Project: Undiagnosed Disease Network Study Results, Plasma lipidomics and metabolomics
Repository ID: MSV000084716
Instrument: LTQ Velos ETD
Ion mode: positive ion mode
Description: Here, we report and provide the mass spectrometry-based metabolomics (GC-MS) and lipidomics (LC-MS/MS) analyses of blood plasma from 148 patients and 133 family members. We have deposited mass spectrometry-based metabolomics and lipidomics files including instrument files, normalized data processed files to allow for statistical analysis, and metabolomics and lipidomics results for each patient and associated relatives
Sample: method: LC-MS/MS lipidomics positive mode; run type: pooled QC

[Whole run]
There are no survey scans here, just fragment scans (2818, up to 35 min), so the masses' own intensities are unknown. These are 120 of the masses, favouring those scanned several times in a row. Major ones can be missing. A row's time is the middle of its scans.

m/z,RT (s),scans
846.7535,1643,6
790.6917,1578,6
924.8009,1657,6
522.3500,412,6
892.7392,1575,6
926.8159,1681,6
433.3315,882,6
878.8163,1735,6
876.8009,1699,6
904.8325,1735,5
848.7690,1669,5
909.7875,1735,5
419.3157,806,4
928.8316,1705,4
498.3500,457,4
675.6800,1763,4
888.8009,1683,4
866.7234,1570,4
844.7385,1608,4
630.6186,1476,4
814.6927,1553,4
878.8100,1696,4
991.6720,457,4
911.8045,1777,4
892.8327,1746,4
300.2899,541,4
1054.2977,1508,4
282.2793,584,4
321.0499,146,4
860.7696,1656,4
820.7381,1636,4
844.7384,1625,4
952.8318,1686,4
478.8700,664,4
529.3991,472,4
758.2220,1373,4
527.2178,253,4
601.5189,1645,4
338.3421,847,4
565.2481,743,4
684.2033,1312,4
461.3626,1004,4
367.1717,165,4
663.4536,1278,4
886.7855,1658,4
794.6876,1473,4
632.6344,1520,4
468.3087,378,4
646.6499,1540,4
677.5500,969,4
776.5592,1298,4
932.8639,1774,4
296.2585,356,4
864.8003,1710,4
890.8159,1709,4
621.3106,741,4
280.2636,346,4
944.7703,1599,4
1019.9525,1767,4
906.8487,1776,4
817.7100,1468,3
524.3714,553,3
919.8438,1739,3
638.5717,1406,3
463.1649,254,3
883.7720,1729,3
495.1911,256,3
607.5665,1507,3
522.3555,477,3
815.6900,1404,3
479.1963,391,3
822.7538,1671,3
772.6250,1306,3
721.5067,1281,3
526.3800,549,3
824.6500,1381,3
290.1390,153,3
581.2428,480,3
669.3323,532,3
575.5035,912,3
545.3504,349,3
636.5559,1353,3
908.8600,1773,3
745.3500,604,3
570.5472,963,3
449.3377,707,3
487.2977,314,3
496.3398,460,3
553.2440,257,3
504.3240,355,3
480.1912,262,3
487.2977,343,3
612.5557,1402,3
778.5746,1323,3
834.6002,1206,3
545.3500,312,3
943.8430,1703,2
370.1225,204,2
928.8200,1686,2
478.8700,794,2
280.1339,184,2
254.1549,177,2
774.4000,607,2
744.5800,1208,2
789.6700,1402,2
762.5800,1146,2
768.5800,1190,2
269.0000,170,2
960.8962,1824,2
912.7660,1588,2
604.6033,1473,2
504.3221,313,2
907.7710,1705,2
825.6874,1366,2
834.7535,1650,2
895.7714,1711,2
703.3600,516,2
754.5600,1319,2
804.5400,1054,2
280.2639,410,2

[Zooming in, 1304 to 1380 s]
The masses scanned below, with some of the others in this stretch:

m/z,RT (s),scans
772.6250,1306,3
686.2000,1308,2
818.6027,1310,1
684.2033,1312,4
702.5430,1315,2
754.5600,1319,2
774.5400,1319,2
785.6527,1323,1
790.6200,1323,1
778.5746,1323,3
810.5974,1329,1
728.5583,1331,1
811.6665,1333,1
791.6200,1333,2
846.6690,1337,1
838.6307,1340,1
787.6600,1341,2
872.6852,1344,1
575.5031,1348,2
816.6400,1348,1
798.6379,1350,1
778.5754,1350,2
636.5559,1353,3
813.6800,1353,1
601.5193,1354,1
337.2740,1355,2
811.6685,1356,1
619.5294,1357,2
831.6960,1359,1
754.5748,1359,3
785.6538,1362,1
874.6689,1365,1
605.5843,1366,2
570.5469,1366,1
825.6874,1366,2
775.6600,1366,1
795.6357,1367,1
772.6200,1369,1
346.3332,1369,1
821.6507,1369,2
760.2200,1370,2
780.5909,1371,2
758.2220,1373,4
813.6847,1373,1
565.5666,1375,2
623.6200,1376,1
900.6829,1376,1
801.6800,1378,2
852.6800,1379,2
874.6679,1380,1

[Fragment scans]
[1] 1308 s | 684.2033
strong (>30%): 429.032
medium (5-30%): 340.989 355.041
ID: Likely siloxane background ion. A better scan would help confirm this. Estimated probability 0.93.

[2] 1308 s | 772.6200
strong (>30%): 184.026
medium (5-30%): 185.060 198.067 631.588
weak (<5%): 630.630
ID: Ion formula probably C44H87NO7P+. A better scan would help confirm this.

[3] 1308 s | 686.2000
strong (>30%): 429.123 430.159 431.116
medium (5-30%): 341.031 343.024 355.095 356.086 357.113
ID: Likely siloxane background ion. A better scan would help confirm this. Estimated probability 0.93.

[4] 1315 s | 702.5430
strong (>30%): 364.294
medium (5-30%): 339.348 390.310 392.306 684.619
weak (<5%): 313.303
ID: Ion formula probably C39H77NO7P+. A better scan would help confirm this.

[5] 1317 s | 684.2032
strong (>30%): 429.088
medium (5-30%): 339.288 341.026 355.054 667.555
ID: Likely siloxane background ion. A better scan would help confirm this. Estimated probability 0.93.

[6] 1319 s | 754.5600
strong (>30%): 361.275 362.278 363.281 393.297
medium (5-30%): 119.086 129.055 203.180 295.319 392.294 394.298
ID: By mass alone: 129.055 C6H9O3+, 119.086 C9H11+.

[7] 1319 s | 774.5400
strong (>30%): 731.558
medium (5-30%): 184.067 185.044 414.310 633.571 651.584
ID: Ion formula probably C43H78NNaO7P+. A better scan would help confirm this. Much of the strong signal is not assigned to this ion.

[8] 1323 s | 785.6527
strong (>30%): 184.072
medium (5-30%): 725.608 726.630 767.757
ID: Ion formula probably C45H90N2O6P+.

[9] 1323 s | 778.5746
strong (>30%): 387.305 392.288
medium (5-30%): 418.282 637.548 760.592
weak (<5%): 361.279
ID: Ion formula probably C45H81NO7P+. A better scan would help confirm this.

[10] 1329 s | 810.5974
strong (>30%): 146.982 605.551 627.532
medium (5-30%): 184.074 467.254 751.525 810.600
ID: Ion formula probably C44H86NNaO8P+. A better scan would help confirm this. Estimated probability 0.88.
Fragment ions:
146.982 C2H5NaO4P+
467.254 C23H41NaO6P+
605.551 C39H73O4+
627.532 C39H72NaO4+
751.525 C41H77NaO8P+
810.600 C44H86NNaO8P+ precursor

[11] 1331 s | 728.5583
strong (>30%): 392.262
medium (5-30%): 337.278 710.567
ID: Ion formula probably C41H79NO7P+. Estimated probability 0.68. Class: Glycerophospholipids.
Fragment ions:
337.278 C24H35N+•

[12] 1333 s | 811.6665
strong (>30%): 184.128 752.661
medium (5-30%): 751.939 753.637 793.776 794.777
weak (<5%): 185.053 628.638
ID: Ion formula probably C47H92N2O6P+. A better scan would help confirm this. Much of the strong signal is not assigned to this ion.

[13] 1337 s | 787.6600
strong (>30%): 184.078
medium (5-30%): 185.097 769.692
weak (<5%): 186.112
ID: Ion formula probably C45H90N2O6P+. What was isolated is the M+2 isotope of that ion.

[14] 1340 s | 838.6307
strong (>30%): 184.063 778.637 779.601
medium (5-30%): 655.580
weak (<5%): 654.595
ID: Ion formula probably C48H89NO8P+. A better scan would help confirm this. Much of the strong signal is not assigned to this ion.

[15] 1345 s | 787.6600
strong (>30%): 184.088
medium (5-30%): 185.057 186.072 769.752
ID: A weak lead: SM 40:2;O2, C45H89N2O6P, [M+H]+. What was isolated is the M+2 isotope of that ion. Estimated probability 0.63.

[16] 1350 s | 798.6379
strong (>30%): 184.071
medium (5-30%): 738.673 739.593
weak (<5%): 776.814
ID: Ion formula probably C46H89NO7P+.

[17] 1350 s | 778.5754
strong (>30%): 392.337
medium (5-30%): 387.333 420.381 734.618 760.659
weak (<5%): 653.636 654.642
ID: Ion formula probably C45H81NO7P+. A better scan would help confirm this.

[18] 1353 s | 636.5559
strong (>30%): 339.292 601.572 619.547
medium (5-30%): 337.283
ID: Likely inorganic or metal-containing ion. Estimated probability 0.80.

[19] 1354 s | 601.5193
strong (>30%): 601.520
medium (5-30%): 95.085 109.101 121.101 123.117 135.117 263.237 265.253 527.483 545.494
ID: Ion formula probably C39H69O4+. Estimated probability 0.85.
Fragment ions:
95.085 C7H11+
109.101 C8H13+
121.101 C9H13+
123.117 C9H15+
135.117 C10H15+
263.237 C18H31O+
265.253 C18H33O+
527.483 C36H63O2+
545.494 C36H65O3+
601.520 C39H69O4+ precursor

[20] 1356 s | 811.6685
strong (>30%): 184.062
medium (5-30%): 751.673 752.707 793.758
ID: Probably SM 42:3;O2, C47H91N2O6P, as [M+H]+. A better scan would help confirm this. Estimated probability 0.75.

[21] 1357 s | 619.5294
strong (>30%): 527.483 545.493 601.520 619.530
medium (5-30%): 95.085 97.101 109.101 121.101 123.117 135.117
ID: Likely formula C39H70O5 ([M+H]+, ion C39H71O5+). Estimated probability 0.85.
Fragment ions:
95.085 C7H11+
97.101 C7H13+
109.101 C8H13+
121.101 C9H13+
123.117 C9H15+
135.117 C10H15+
527.483 C36H63O2+
545.493 C36H65O3+
601.520 C39H69O4+
619.530 C39H71O5+ precursor

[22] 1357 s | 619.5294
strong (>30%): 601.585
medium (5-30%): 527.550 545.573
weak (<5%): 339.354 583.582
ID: Likely inorganic or metal-containing ion. Estimated probability 0.80.

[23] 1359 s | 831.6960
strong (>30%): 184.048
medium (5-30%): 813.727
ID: Likely formula C47H95N2O7P ([M+H]+, ion C47H96N2O7P+). A better scan would help confirm this. Estimated probability 0.76.
Fragment ions:
184.048 C7H8N2O4+•

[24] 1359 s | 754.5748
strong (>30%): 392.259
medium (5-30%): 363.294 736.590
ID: Ion formula probably C43H81NO7P+. Estimated probability 0.74.
Fragment ions:
363.294 C26H37N+•
392.259 C26H34NO2+

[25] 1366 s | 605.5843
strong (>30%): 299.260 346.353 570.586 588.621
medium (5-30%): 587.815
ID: Likely inorganic or metal-containing ion. Estimated probability 0.65.

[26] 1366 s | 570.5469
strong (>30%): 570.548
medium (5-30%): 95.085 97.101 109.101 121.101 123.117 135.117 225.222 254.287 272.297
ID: Ion formula probably C35H72NO4+. A better scan would help confirm this. Estimated probability 0.70.
Fragment ions:
95.085 C7H11+
97.101 C7H13+
109.101 C8H13+
121.101 C9H13+
123.117 C9H15+
135.117 C10H15+
225.222 C15H29O+
570.548 C35H72NO4+ precursor

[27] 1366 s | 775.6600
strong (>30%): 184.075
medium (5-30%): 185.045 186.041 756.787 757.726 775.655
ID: A weak lead: SM 39:1;O2, C44H89N2O6P, [M+H]+. What was isolated is the M+2 isotope of that ion. Estimated probability 0.55.

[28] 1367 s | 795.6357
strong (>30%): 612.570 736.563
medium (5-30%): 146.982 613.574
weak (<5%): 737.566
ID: Likely formula C44H89N2O6P ([M+Na]+, ion C44H89N2NaO6P+). Estimated probability 0.78.
Fragment ions:
146.982 C2H5NaO4P+
736.563 C41H80NNaO6P+

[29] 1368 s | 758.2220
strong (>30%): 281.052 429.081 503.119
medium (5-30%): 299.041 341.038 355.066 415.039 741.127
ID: Likely siloxane background ion. A better scan would help confirm this. Estimated probability 0.93.

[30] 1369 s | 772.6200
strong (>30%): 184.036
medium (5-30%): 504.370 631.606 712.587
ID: Ion formula probably C44H87NO7P+.
Fragment ions:
184.036 C4H11NO5P+

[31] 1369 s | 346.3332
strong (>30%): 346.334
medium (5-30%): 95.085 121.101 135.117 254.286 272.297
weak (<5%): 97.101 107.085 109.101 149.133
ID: By mass alone: 135.117 C10H15+, 121.101 C9H13+, 109.101 C8H13+, 107.085 C8H11+, 97.101 C7H13+, 95.085 C7H11+.

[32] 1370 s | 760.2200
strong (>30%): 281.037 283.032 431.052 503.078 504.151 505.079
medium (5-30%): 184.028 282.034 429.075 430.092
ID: Likely siloxane background ion. A better scan would help confirm this. Estimated probability 0.93.

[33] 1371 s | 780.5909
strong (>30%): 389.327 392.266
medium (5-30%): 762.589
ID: Ion formula probably C45H83NO7P+. A better scan would help confirm this.

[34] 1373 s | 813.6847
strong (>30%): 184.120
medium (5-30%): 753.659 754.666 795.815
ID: [M+H]+ of SM 42:2;O2, C47H93N2O6P. A better scan would help confirm this. Estimated probability 0.93.

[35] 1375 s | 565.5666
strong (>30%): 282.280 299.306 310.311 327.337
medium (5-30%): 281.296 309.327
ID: Likely N-[2-(hexadecanoylamino)ethyl]octadecanamide, CCCCCCCCCCCCCCCCCC(=O)NCCNC(=O)CCCCCCCCCCCCCCC or a close isomer (C36H72N2O2, [M+H]+). Estimated probability 0.73.
Fragment ions:
281.296 C18H37N2+
282.280 C18H36NO+
299.306 C18H39N2O+
309.327 C20H41N2+
310.311 C20H40NO+
327.337 C20H43N2O+

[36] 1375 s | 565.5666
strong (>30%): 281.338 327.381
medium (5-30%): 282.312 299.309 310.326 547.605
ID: Composition C36H73N2O2+; not identified further. A better scan would help confirm this. Much of the strong signal is not assigned to this ion.

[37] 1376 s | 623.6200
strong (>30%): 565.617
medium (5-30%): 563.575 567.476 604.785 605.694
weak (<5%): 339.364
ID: Likely inorganic or metal-containing ion. A better scan would help confirm this. Estimated probability 0.78.

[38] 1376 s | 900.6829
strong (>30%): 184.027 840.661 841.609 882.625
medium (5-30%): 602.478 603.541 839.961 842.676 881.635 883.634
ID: Ion formula probably C54H95NO7P+. A better scan would help confirm this.

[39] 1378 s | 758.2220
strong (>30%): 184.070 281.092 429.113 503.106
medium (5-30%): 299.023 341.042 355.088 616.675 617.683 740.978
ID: Likely siloxane background ion. A better scan would help confirm this. Estimated probability 0.93.

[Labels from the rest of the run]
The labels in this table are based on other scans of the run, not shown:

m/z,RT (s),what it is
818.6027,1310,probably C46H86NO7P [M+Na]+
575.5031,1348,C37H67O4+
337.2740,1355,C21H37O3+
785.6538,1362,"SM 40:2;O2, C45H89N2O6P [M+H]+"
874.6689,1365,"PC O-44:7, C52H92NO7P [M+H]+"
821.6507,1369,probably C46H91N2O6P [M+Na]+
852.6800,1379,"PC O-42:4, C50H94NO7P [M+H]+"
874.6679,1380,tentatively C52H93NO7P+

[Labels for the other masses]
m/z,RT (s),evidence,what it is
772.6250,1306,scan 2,tentatively C44H87NO7P+
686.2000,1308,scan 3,probably a siloxane background ion
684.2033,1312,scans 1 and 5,probably a siloxane background ion
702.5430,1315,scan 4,tentatively C39H77NO7P+
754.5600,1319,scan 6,unknown
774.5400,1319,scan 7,tentatively C43H78NNaO7P+ (the spectrum may be mixed)
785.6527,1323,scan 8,tentatively C45H90N2O6P+
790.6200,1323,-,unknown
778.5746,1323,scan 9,tentatively C45H81NO7P+
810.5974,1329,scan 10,tentatively C44H86NNaO8P+
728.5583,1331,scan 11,tentatively C41H79NO7P+
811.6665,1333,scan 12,tentatively C47H92N2O6P+ (the spectrum may be mixed)
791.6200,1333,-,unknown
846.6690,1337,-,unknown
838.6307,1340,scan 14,tentatively C48H89NO8P+ (the spectrum may be mixed)
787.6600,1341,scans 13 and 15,perhaps an isotope peak of C45H90N2O6P+
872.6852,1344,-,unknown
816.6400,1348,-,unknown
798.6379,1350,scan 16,tentatively C46H89NO7P+
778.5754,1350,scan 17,tentatively C45H81NO7P+
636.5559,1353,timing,probably [M+NH4]+ of the molecule that gives 619.5294 (C39H70O5)
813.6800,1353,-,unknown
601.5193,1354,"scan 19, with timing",probably [M+H-H2O]+ of the molecule that gives 619.5294 (C39H70O5)
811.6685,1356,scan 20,"likely SM 42:3;O2, C47H91N2O6P [M+H]+"
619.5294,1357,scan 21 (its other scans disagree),probably C39H70O5 [M+H]+
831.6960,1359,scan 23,probably C47H95N2O7P [M+H]+
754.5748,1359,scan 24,tentatively C43H81NO7P+
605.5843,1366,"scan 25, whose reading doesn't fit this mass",unknown
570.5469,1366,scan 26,tentatively C35H72NO4+
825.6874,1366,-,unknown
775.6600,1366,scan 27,perhaps an isotope peak of C44H90N2O6P+
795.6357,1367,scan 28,probably C44H89N2O6P [M+Na]+
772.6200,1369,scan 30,tentatively C44H87NO7P+
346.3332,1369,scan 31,unknown
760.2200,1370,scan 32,probably a siloxane background ion
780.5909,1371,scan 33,tentatively C45H83NO7P+
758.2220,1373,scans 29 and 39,probably a siloxane background ion
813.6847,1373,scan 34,"likely SM 42:2;O2, C47H93N2O6P [M+H]+"
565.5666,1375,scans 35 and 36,"likely N-[2-(hexadecanoylamino)ethyl]octadecanamide or an isomer, C36H72N2O2 [M+H]+, usually a lab contaminant"
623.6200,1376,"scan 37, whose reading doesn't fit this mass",unknown
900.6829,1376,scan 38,tentatively C54H95NO7P+
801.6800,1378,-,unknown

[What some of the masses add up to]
- At 1357 s, 3 masses probably come from one molecule, C39H70O5: 619.5294 [M+H]+, 636.5559 [M+NH4]+ and 601.5193 [M+H-H2O]+.